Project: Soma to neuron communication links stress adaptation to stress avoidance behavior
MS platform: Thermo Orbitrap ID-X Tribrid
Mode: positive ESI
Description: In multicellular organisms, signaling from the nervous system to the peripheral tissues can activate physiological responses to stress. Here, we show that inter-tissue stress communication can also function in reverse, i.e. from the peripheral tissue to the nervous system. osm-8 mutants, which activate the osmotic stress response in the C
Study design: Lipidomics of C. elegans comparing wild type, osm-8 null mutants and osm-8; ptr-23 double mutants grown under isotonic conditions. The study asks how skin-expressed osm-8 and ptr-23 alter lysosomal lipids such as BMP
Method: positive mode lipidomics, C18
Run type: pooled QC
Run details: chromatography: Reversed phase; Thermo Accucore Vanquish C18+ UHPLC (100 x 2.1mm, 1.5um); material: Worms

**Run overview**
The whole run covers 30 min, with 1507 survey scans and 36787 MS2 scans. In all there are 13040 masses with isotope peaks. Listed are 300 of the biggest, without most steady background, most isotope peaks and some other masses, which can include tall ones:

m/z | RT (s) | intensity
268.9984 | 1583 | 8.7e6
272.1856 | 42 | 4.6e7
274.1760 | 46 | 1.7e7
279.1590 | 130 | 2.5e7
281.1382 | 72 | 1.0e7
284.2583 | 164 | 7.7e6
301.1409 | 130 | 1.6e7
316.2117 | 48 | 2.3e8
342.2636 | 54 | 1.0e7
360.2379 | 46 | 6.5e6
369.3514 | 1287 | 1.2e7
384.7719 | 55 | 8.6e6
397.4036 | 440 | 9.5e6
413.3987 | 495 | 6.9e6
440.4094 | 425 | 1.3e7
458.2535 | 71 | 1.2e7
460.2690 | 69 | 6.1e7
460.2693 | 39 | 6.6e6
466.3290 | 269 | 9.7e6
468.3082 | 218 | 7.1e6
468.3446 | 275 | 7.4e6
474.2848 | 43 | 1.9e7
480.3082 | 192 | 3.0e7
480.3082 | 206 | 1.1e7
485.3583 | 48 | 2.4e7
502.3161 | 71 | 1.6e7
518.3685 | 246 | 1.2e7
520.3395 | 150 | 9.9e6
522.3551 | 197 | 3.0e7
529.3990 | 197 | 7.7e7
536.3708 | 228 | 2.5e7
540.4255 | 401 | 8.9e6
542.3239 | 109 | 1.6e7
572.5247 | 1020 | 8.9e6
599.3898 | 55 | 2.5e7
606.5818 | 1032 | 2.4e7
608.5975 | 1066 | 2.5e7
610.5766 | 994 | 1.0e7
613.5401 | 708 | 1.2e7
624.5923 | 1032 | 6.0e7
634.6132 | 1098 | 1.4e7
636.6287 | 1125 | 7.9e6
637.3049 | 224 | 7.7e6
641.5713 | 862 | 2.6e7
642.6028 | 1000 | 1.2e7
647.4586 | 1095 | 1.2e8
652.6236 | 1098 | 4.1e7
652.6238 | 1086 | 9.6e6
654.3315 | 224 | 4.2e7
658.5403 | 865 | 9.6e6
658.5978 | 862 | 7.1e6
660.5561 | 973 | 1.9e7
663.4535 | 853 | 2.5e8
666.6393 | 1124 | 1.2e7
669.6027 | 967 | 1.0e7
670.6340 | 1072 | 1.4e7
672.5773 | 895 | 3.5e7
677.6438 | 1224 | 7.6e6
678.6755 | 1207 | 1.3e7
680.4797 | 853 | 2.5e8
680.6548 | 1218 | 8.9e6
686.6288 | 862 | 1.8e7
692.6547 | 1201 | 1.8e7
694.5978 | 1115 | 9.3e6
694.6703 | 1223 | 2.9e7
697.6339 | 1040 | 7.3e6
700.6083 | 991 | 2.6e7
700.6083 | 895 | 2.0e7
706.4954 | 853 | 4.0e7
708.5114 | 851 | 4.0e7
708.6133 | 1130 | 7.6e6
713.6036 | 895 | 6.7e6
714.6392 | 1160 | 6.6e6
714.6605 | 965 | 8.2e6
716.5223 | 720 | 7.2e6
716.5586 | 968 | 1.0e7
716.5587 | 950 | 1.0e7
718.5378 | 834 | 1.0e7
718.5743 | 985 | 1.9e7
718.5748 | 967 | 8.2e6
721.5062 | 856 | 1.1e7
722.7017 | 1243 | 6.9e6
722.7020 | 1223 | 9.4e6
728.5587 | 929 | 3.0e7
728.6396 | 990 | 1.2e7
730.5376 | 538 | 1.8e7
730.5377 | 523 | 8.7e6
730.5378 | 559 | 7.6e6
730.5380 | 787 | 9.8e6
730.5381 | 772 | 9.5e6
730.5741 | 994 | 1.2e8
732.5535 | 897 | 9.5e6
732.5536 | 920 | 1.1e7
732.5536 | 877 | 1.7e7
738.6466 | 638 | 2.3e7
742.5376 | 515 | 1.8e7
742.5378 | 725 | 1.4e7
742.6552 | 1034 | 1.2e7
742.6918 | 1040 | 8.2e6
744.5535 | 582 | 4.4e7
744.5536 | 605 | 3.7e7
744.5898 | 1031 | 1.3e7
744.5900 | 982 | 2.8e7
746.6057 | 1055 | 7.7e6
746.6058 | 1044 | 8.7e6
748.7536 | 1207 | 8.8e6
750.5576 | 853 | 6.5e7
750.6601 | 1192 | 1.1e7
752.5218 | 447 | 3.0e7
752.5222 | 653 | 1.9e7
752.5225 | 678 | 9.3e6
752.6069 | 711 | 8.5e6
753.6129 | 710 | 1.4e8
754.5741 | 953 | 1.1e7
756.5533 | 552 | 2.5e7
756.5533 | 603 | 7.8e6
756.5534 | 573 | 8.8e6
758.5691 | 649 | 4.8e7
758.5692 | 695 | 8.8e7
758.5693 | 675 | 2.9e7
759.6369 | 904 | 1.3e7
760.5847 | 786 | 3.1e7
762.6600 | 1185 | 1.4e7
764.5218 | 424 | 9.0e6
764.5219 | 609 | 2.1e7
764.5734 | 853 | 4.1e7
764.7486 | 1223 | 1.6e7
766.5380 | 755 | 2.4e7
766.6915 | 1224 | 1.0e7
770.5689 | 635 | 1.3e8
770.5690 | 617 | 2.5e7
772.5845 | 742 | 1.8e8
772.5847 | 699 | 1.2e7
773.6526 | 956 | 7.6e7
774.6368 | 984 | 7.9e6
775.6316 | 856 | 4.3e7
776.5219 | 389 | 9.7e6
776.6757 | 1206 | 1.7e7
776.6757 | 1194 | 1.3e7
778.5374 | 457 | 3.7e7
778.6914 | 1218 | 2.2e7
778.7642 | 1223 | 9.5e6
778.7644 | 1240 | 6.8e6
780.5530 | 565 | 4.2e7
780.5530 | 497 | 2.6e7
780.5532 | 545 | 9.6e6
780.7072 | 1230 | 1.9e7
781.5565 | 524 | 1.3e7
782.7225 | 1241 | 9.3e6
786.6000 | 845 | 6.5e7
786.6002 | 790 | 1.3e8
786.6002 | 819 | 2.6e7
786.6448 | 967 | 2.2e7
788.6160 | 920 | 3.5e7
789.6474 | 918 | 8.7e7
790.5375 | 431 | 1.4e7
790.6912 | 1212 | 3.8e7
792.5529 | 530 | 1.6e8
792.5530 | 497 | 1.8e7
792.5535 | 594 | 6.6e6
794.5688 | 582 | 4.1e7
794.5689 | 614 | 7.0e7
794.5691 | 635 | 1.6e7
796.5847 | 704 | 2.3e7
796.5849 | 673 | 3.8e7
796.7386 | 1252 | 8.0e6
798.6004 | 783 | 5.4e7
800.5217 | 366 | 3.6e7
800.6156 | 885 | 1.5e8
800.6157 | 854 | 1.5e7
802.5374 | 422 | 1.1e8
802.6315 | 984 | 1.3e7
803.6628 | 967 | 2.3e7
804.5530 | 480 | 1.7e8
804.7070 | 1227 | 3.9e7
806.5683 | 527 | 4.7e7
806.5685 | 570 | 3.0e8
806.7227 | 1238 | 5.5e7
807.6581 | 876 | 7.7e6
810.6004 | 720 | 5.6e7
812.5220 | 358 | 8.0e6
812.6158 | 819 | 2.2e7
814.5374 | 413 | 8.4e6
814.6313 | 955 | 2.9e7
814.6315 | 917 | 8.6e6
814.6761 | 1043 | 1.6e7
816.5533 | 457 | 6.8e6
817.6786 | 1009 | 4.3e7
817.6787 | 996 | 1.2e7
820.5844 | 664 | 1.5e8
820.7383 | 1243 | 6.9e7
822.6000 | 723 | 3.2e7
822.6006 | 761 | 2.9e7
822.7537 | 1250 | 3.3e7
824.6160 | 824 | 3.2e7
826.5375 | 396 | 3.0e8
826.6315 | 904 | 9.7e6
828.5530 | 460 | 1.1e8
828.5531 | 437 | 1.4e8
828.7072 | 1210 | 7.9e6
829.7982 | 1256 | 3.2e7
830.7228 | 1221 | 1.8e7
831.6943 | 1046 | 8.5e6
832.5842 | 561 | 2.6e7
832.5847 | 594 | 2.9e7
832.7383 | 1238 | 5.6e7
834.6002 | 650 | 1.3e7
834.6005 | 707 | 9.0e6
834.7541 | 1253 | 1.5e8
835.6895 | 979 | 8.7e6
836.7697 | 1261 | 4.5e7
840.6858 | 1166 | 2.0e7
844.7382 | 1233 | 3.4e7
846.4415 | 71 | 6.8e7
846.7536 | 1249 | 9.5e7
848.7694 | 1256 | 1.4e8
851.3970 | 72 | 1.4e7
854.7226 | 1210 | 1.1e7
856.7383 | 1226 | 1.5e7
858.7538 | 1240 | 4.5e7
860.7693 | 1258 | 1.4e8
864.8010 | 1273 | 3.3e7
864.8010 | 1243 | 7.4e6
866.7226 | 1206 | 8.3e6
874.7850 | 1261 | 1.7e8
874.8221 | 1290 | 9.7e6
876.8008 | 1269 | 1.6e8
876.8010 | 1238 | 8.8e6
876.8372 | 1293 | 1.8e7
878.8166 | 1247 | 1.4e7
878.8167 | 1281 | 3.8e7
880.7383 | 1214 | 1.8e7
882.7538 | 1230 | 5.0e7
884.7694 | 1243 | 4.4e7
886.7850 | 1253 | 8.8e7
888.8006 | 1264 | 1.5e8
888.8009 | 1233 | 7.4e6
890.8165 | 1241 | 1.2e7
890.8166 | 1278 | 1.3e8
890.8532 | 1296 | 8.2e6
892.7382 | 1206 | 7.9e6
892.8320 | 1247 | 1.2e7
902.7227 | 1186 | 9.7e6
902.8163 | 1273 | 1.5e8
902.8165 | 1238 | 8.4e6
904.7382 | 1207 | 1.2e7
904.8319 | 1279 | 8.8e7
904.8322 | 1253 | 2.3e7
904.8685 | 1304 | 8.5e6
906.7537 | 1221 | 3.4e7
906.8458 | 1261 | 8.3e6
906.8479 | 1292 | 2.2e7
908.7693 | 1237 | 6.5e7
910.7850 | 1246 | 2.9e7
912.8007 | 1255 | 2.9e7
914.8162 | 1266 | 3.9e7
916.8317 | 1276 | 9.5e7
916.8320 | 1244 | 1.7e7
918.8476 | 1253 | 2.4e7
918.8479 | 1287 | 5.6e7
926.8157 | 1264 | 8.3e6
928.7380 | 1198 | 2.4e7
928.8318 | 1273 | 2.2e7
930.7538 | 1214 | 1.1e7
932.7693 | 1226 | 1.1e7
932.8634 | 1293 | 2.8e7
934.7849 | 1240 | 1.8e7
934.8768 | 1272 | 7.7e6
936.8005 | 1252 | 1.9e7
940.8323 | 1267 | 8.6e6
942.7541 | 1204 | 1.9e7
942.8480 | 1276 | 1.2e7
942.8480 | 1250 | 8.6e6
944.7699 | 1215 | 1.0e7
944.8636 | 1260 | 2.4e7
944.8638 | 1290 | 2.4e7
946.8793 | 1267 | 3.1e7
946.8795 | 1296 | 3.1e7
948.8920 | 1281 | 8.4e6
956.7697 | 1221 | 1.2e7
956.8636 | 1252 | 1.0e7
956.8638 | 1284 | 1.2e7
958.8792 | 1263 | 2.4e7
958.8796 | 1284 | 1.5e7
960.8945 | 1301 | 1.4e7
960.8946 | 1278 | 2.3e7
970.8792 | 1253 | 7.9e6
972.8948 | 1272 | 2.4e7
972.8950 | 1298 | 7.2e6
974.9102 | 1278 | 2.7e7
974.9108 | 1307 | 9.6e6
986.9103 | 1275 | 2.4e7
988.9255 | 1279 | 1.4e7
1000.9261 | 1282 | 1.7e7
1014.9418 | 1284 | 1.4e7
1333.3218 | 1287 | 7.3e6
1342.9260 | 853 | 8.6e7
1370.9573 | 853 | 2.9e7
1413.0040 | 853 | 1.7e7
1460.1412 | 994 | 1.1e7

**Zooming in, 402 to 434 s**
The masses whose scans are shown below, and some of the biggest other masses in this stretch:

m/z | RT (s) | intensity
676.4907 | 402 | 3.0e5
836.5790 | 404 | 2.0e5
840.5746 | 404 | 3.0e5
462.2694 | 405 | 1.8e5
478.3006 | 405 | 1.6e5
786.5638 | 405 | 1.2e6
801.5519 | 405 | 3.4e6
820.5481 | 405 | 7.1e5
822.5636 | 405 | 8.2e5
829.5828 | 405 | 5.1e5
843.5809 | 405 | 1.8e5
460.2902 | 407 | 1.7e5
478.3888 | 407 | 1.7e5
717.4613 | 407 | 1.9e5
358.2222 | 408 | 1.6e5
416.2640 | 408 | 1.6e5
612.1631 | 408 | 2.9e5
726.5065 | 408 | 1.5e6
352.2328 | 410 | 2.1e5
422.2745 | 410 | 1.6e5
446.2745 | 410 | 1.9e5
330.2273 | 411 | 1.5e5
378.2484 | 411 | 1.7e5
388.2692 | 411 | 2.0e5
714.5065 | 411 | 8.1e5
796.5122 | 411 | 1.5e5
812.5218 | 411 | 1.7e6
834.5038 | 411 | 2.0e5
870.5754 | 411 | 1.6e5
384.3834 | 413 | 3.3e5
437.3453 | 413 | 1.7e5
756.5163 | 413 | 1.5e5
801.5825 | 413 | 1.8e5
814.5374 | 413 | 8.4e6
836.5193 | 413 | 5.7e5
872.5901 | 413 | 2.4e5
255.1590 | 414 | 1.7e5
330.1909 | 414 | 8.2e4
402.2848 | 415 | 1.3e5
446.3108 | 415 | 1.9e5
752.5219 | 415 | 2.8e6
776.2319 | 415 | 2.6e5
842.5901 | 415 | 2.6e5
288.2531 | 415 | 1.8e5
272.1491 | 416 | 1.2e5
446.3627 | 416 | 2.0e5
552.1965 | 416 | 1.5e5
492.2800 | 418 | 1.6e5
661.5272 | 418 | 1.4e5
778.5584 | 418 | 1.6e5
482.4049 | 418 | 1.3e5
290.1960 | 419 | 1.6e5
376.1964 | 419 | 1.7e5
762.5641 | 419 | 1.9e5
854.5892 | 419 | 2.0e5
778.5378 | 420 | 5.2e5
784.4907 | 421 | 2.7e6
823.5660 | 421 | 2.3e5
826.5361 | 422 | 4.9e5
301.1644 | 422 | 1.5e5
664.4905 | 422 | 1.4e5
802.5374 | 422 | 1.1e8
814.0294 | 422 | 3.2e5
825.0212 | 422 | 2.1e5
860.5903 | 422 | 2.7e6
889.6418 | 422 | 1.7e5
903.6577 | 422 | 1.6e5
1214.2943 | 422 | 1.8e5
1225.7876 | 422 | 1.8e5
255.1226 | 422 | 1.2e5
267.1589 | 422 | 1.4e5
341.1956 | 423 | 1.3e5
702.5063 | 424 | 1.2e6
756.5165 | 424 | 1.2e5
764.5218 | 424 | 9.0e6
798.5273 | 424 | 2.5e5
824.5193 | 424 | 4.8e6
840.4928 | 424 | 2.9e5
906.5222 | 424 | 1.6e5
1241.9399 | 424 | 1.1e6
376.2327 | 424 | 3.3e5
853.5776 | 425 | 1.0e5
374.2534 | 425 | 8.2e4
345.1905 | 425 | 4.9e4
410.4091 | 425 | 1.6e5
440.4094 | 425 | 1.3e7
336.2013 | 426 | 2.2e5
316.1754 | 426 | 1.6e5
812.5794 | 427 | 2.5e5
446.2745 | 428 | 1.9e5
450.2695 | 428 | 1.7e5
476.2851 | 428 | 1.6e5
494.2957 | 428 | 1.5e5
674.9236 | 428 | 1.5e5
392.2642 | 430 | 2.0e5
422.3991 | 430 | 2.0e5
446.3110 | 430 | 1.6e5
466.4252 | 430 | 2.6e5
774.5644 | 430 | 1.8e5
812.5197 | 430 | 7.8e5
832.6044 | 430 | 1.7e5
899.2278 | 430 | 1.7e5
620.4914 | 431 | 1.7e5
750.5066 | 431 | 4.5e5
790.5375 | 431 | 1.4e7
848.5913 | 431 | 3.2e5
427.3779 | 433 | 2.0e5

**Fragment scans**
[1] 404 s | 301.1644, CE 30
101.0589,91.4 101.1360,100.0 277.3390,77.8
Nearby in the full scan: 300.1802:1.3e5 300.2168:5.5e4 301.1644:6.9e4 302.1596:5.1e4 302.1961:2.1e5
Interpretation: Ion formula probably C15H25O6+. Another ion of the same compound would help confirm this. Much of the strong signal is not assigned to this ion.

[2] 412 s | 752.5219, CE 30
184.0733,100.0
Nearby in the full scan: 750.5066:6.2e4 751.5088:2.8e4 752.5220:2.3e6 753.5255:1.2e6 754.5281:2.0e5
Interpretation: [M+H]+ of PC 34:5, C42H74NO8P.
Peak assignments:
  184.0733 C5H15NO4P+

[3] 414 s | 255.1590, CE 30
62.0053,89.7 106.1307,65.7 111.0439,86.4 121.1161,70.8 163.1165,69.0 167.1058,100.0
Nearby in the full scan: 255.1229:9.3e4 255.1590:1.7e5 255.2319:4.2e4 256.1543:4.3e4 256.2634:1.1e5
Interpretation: Ion formula probably C14H23O4+. A better scan would help confirm this. Much of the strong signal is not assigned to this ion. The spectrum may be mixed.

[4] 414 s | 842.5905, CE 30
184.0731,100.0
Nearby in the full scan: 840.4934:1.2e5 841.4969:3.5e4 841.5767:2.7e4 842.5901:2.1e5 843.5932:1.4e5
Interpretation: Likely formula C46H84NO10P ([M+H]+, ion C46H85NO10P+).
Peak assignments:
  184.0731 C5H15NO4P+

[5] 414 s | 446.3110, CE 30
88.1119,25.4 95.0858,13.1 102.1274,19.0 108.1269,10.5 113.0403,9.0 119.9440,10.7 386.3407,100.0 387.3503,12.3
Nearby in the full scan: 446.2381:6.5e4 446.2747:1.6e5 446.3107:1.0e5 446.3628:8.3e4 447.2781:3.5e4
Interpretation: Low-mass fragments fit 102.1274 C6H16N+, 88.1119 C5H14N+. No confident formula. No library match. The spectrum may be mixed.

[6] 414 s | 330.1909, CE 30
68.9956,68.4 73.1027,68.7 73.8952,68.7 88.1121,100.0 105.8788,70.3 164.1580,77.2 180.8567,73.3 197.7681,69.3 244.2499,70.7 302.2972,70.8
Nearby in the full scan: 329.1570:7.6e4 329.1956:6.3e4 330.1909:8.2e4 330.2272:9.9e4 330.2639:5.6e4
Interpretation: Ion formula probably C16H28NO6+. Much of the strong signal is not assigned to this ion. The spectrum may be mixed.

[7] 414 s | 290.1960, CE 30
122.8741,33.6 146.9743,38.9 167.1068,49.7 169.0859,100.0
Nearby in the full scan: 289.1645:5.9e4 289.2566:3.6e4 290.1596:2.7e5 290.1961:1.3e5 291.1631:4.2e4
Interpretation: Ion formula probably C14H28NO5+. A better scan would help confirm this. Much of the strong signal is not assigned to this ion. The spectrum may be mixed.

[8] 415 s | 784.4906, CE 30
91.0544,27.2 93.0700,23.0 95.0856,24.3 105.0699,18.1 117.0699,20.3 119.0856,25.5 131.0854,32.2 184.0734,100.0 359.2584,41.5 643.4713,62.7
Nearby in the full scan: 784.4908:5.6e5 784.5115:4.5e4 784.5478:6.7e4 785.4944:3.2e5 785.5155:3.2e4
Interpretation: Ion formula C45H71NO8P+; adduct and structure open.
Peak assignments:
  91.0544 C7H7+
  93.0700 C7H9+
  95.0856 C7H11+
  105.0699 C8H9+
  117.0699 C9H9+
  119.0856 C9H11+
  131.0854 C10H11+
  184.0734 C5H15NO4P+
  359.2584 C23H35O3+
  643.4713 C43H63O4+ (C2H8NO4P lost)

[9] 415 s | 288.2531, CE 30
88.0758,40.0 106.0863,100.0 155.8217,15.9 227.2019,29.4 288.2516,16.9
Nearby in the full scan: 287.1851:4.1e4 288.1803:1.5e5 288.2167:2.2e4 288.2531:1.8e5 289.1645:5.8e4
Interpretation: [M+H]+ of C16H33NO3: Lauryl diethanolamide, CCCCCCCCCCCC(=O)N(CCO)CCO, or an isomer much like it.
Peak assignments:
  88.0758 C4H10NO+
  106.0863 C4H12NO2+ (C12H22O lost)
  288.2516 C16H34NO3+ (precursor)
Structure candidates for C16H33NO3 [M+H]+, most likely first:
  Lauryl diethanolamide, CCCCCCCCCCCC(=O)N(CCO)CCO 0.16
  none of these 0.84

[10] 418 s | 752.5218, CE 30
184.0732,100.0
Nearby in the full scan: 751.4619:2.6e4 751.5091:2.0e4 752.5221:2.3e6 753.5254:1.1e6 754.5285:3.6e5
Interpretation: Likely formula C42H74NO8P ([M+H]+, ion C42H75NO8P+). Class: Glycerophospholipids.
Peak assignments:
  184.0732 C5H15NO4P+

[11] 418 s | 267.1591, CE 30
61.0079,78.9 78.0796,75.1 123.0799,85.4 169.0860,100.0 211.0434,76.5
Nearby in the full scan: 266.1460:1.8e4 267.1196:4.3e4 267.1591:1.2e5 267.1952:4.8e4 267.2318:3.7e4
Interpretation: Ion formula C15H23O4+; adduct and structure open.
Peak assignments:
  123.0799 C8H11O+ (C7H12O3 lost)
  169.0860 C9H13O3+ (C6H10O lost)

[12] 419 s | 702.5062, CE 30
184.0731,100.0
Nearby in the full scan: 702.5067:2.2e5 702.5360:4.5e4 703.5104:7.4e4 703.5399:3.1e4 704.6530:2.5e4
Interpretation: phosphatidylcholine; PC 30:2; C38H72NO8P; [M+H]+. Only the total of carbons and double bonds is known.
Peak assignments:
  184.0731 C5H15NO4P+

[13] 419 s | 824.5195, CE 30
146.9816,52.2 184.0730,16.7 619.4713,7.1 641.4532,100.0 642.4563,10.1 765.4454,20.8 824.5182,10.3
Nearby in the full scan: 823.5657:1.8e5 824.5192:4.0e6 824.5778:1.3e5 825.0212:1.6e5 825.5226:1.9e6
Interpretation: Likely formula C46H76NO8P ([M+Na]+, ion C46H76NNaO8P+).
Peak assignments:
  146.9816 C2H5NaO4P+
  619.4713 C41H63O4+
  765.4454 C43H67NaO8P+ (C3H9N lost)
  824.5182 C46H76NNaO8P+ (precursor)

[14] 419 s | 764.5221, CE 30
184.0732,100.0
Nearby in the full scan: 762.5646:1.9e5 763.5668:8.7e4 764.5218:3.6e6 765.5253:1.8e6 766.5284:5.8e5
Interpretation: Ion formula probably C43H75NO8P+.
Peak assignments:
  184.0732 C5H15NO4P+

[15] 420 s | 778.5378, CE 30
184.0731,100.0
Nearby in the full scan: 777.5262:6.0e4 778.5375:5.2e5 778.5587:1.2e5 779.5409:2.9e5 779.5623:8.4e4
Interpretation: Likely formula C44H76NO8P ([M+H]+, ion C44H77NO8P+).
Peak assignments:
  184.0731 C5H15NO4P+

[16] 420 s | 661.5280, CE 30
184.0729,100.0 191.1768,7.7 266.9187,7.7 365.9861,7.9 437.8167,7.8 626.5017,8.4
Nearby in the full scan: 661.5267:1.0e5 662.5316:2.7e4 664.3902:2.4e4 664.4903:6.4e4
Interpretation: SM 31:1;O2, C36H73N2O6P, [M+H]+; sphingomyelin by its class-specific fragments.
Peak assignments:
  184.0729 C5H15NO4P+

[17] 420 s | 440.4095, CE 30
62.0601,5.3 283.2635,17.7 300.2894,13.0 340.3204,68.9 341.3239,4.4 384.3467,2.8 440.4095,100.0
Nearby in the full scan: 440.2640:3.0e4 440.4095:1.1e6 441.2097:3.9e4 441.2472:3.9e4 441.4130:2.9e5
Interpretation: Likely formula C27H53NO3 ([M+H]+, ion C27H54NO3+). Class: Fatty Acyls.
Peak assignments:
  62.0601 C2H8NO+
  283.2635 C18H35O2+ (C9H19NO lost)
  300.2894 C18H38NO2+ (C9H16O lost)
  340.3204 C21H42NO2+ (C6H12O lost)
  384.3467 C23H46NO3+ (C4H8 lost)
  440.4095 C27H54NO3+ (precursor)
Structure candidates for C27H53NO3 [M+H]+, most likely first:
  CCCCCCCCCCCCCCCC(=O)OCCN1C(C)(C)CC(O)CC1(C)C (in silico) 0.20
  none of these 0.80

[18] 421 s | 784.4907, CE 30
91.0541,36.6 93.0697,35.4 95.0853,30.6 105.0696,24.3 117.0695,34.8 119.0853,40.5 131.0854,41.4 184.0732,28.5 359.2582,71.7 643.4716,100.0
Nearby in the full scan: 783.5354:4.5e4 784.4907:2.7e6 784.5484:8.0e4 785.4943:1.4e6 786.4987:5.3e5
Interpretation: Ion formula C45H71NO8P+; adduct and structure open. Class: Glycerophospholipids.
Peak assignments:
  91.0541 C7H7+
  93.0697 C7H9+
  95.0853 C7H11+
  105.0696 C8H9+
  117.0695 C9H9+
  119.0853 C9H11+
  131.0854 C10H11+
  184.0732 C5H15NO4P+
  359.2582 C23H35O3+
  643.4716 C43H63O4+ (C2H8NO4P lost)

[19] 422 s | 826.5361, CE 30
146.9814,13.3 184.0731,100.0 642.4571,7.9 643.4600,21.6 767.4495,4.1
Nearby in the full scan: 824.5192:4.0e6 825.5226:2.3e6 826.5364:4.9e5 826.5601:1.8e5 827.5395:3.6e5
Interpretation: [M+H]+ of PC 40:10, C48H76NO8P.
Peak assignments:
  184.0731 C5H15NO4P+
  643.4600 C42H61NO4+•

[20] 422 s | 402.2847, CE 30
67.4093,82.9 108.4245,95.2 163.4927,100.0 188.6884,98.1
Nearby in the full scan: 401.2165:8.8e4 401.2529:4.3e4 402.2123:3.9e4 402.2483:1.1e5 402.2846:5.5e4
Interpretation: Ion formula probably C21H40NO6+. A better scan would help confirm this. Much of the strong signal is not assigned to this ion. The spectrum may be mixed.

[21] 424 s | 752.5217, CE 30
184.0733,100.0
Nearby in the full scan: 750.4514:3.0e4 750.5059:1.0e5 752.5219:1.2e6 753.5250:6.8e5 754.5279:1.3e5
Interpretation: Likely formula C42H74NO8P ([M+H]+, ion C42H75NO8P+). Class: Glycerophospholipids.
Peak assignments:
  184.0733 C5H15NO4P+

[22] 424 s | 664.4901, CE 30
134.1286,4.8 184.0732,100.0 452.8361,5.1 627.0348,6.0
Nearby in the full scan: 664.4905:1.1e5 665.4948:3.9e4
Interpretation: Probably PC 27:0, C35H70NO8P, as [M+H]+.
Peak assignments:
  184.0732 C5H15NO4P+

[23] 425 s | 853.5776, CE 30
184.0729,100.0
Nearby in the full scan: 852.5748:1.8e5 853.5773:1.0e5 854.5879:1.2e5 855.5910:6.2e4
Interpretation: Ion formula C47H83NO10P+; adduct and structure open. What was isolated is the M+1 isotope of that ion.

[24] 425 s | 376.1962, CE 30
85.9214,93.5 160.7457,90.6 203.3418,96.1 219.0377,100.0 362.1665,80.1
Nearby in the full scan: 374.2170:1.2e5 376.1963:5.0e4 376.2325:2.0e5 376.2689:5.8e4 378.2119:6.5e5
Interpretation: Ion formula probably C17H30NO8+. A better scan would help confirm this. Much of the strong signal is not assigned to this ion. The spectrum may be mixed.

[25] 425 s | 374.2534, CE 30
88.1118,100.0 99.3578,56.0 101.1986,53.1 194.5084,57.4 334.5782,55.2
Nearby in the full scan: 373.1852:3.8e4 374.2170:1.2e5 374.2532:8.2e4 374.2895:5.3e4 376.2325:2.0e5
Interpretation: Ion formula probably C19H36NO6+. A better scan would help confirm this. Much of the strong signal is not assigned to this ion. The spectrum may be mixed.

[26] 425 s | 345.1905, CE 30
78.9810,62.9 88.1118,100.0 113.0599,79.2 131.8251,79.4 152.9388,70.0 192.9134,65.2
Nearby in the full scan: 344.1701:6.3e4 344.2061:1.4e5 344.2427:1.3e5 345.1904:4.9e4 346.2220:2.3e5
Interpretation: Ion formula probably C17H29O7+. Another ion of the same compound would help confirm this. Much of the strong signal is not assigned to this ion.

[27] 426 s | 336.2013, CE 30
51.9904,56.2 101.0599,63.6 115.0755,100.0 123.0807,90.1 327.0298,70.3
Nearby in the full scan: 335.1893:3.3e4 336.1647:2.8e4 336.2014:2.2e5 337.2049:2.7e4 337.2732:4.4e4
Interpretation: Ion formula C15H30NO7+; adduct and structure open. Another ion of the same compound would help confirm this.
Peak assignments:
  101.0599 C5H9O2+
  115.0755 C6H11O2+
  123.0807 C8H11O+

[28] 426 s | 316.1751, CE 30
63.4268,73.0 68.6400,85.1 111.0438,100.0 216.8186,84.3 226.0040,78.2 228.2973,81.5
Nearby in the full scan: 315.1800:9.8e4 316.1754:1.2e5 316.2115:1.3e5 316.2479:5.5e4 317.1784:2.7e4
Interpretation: Ion formula probably C15H26NO6+. A better scan would help confirm this. Much of the strong signal is not assigned to this ion. The spectrum may be mixed.

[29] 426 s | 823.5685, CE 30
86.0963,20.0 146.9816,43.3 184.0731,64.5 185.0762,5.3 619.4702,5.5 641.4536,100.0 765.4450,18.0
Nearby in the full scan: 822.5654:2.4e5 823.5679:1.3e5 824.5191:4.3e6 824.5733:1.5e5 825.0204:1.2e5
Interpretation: A weak lead: PC 38:6;O, C46H80NO9P, [M+H]+. What was isolated is the M+1 isotope of that ion.

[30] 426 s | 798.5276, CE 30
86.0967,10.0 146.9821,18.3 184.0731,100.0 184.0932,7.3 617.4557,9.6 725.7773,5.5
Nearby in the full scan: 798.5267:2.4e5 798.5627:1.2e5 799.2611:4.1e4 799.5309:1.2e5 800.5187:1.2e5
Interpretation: Probably PS 37:4, C43H76NO10P, as [M+H]+.
Peak assignments:
  86.0967 C5H12N+
  184.0731 C5H15NO4P+
  617.4557 C41H61O4+

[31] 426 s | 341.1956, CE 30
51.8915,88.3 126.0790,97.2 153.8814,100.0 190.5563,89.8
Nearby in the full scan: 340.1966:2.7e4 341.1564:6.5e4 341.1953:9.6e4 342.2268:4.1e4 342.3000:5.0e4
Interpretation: Ion formula probably C18H29O6+. A better scan would help confirm this. Much of the strong signal is not assigned to this ion.

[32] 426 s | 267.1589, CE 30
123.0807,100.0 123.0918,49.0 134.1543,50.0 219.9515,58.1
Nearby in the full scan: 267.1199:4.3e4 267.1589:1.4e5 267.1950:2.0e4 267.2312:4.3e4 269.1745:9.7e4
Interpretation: Ion formula probably C15H23O4+. Much of the strong signal is not assigned to this ion.

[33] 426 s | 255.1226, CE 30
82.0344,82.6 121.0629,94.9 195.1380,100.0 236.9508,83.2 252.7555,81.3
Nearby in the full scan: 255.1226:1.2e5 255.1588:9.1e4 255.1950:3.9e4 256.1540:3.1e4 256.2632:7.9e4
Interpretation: Ion formula probably C13H19O5+. A better scan would help confirm this. Much of the strong signal is not assigned to this ion. The spectrum may be mixed.

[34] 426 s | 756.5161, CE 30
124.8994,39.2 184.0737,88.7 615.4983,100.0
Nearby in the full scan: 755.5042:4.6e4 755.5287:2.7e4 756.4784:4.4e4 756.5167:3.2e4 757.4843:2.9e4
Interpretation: Ion formula probably C41H75NO9P+. A better scan would help confirm this. The spectrum may be mixed.
Peak assignments:
  184.0737 C5H15NO4P+
  615.4983 C39H67O5+ (C2H8NO4P lost)

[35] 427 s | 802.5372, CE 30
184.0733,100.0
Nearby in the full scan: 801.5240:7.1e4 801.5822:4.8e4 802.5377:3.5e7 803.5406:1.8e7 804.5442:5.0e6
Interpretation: Comes out with scan 13, and the two masses fit one molecule, C46H76NO8P, as [M+Na]+ there and [M+H]+ here. The ion is then C46H77NO8P+.
Peak assignments:
  184.0733 C5H15NO4P+

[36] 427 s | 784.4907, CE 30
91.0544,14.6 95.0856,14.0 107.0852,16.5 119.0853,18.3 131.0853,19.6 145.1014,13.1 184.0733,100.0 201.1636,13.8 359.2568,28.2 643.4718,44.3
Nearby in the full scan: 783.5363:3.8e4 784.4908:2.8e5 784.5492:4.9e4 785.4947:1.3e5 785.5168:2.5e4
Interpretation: Ion formula C45H71NO8P+; adduct and structure open.
Peak assignments:
  91.0544 C7H7+
  95.0856 C7H11+
  107.0852 C8H11+
  119.0853 C9H11+
  131.0853 C10H11+
  145.1014 C11H13+
  184.0733 C5H15NO4P+
  201.1636 C15H21+
  359.2568 C23H35O3+
  643.4718 C43H63O4+ (C2H8NO4P lost)

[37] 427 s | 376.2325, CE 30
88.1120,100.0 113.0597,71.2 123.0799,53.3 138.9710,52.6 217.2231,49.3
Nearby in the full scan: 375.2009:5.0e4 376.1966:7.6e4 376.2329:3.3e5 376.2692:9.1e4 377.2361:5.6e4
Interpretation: Ion formula probably C18H34NO7+. A better scan would help confirm this.
Peak assignments:
  88.1120 C5H14N+
  113.0597 C6H9O2+
  123.0799 C8H11O+

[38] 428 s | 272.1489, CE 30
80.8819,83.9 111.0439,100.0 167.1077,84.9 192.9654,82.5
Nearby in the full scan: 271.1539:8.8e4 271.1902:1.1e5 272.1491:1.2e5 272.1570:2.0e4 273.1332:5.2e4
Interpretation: Ion formula probably C13H22NO5+. A better scan would help confirm this.

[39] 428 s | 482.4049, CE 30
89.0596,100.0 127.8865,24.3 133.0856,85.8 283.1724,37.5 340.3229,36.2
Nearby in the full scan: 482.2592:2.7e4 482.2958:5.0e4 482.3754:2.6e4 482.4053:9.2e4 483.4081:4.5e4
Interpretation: Likely formula C25H52O7 ([M+NH4]+, ion C25H56NO7+). A better scan would help confirm this. The spectrum may be mixed.

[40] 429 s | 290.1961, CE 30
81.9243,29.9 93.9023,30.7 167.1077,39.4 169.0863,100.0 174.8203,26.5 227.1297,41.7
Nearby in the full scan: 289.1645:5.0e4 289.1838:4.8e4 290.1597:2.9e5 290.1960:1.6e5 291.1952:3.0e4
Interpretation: Ion formula probably C14H28NO5+. A better scan would help confirm this. Much of the strong signal is not assigned to this ion. The spectrum may be mixed.

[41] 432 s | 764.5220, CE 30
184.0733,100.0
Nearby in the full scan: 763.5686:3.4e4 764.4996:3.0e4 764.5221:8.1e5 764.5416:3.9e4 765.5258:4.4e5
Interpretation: Ion formula probably C43H75NO8P+.
Peak assignments:
  184.0733 C5H15NO4P+

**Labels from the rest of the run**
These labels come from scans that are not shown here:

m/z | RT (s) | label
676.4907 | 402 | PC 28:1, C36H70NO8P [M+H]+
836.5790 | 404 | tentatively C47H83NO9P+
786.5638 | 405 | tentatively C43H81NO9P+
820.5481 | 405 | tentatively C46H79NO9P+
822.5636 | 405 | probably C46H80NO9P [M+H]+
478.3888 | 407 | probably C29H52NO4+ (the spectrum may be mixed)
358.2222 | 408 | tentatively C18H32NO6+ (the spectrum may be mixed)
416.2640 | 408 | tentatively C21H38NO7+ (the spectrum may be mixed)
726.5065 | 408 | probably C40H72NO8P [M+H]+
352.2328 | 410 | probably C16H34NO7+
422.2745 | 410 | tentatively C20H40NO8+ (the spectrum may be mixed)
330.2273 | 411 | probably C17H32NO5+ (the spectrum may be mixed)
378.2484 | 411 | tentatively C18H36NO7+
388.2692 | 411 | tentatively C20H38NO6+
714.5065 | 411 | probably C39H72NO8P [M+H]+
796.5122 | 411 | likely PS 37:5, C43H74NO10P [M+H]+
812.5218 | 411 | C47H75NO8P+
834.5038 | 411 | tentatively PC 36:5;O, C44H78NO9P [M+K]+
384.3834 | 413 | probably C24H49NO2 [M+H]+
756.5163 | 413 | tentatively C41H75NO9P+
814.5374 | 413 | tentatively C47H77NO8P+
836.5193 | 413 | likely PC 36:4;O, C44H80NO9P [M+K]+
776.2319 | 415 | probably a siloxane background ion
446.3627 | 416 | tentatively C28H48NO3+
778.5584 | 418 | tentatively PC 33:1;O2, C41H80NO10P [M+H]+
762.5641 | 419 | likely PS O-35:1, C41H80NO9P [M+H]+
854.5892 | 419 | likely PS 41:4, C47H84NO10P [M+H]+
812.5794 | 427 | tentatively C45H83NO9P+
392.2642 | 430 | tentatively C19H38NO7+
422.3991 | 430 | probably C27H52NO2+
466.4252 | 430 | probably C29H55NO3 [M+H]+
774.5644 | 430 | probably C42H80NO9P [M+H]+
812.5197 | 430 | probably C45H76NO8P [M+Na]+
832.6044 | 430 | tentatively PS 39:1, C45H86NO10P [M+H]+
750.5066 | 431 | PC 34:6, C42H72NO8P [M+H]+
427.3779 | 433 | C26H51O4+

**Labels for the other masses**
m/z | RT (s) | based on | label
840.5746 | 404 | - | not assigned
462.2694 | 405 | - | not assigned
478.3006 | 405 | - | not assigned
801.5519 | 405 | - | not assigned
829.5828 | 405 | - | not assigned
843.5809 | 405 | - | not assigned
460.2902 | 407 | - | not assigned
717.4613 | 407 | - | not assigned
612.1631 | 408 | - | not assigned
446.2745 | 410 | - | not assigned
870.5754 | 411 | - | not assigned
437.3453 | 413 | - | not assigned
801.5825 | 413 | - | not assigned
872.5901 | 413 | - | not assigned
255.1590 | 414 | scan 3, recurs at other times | tentatively C14H23O4+ (the spectrum may be mixed) (perhaps background, or a peak's tail)
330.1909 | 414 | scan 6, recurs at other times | tentatively C16H28NO6+ (the spectrum may be mixed) (perhaps background, or a peak's tail)
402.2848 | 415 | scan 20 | tentatively C21H40NO6+ (the spectrum may be mixed)
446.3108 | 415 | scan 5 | not assigned
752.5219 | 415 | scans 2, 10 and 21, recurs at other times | PC 34:5, C42H74NO8P [M+H]+ (perhaps background, or a peak's tail)
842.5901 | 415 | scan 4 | probably C46H84NO10P [M+H]+
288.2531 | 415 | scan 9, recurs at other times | Lauryl diethanolamide or an isomer, C16H33NO3 [M+H]+, usually a lab contaminant (perhaps background, or a peak's tail)
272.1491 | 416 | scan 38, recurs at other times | tentatively C13H22NO5+ (perhaps background, or a peak's tail)
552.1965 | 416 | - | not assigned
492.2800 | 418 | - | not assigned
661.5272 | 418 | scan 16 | SM 31:1;O2, C36H73N2O6P [M+H]+
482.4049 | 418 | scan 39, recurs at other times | probably C25H52O7 [M+NH4]+ (the spectrum may be mixed) (perhaps background, or a peak's tail)
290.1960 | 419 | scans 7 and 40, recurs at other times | tentatively C14H28NO5+ (the spectrum may be mixed) (perhaps background, or a peak's tail)
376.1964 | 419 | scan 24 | tentatively C17H30NO8+ (the spectrum may be mixed)
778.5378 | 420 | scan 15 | probably C44H76NO8P [M+H]+
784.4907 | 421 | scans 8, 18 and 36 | C45H71NO8P+
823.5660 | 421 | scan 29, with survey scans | probably an isotope peak of 822.5618
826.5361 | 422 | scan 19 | PC 40:10, C48H76NO8P [M+H]+
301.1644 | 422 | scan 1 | tentatively C15H25O6+ (the spectrum may be mixed)
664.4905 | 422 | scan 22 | likely PC 27:0, C35H70NO8P [M+H]+
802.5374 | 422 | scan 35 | probably C46H76NO8P [M+H]+
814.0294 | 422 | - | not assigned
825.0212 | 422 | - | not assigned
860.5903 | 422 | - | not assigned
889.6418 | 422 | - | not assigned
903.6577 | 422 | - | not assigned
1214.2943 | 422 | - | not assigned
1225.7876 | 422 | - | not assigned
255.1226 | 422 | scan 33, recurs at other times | tentatively C13H19O5+ (the spectrum may be mixed) (perhaps background, or a peak's tail)
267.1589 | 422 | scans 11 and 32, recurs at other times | C15H23O4+ (perhaps background, or a peak's tail)
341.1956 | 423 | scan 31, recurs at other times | tentatively C18H29O6+ (the spectrum may be mixed) (perhaps background, or a peak's tail)
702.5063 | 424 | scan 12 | PC 30:2, C38H72NO8P [M+H]+
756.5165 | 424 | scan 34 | tentatively C41H75NO9P+ (the spectrum may be mixed)
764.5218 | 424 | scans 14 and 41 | tentatively C43H75NO8P+
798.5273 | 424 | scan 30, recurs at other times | likely PS 37:4, C43H76NO10P [M+H]+ (perhaps background, or a peak's tail)
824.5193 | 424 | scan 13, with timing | probably [M+Na]+ of the molecule that gives 802.5374 (C46H76NO8P)
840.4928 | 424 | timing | probably [M+K]+ of the molecule that gives 802.5374 (C46H76NO8P)
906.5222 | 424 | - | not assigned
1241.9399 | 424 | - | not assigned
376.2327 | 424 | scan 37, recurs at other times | tentatively C18H34NO7+ (perhaps background, or a peak's tail)
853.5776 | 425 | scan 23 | perhaps an isotope peak of C47H83NO10P+
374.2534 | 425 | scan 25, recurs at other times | tentatively C19H36NO6+ (the spectrum may be mixed) (perhaps background, or a peak's tail)
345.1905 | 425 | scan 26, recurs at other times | tentatively C17H29O7+ (the spectrum may be mixed) (perhaps background, or a peak's tail)
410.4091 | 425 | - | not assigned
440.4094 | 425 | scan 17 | probably C27H53NO3 [M+H]+
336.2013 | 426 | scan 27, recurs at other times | probably C15H30NO7+ (perhaps background, or a peak's tail)
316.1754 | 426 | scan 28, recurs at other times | tentatively C15H26NO6+ (the spectrum may be mixed) (perhaps background, or a peak's tail)
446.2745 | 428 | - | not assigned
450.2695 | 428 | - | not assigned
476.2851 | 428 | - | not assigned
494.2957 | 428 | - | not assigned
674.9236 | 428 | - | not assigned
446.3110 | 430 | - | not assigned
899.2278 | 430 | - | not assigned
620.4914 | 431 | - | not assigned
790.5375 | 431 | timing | probably [M+H]+ of the molecule that gives 812.5197 (C45H76NO8P)
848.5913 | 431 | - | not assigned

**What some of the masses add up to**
- At 422 s, 3 masses probably come from one molecule, C46H76NO8P: 802.5374 [M+H]+, 824.5193 [M+Na]+ and 840.4928 [M+K]+.
- At 430 s, 2 masses probably come from one molecule, C45H76NO8P: 812.5197 [M+Na]+ and 790.5375 [M+H]+.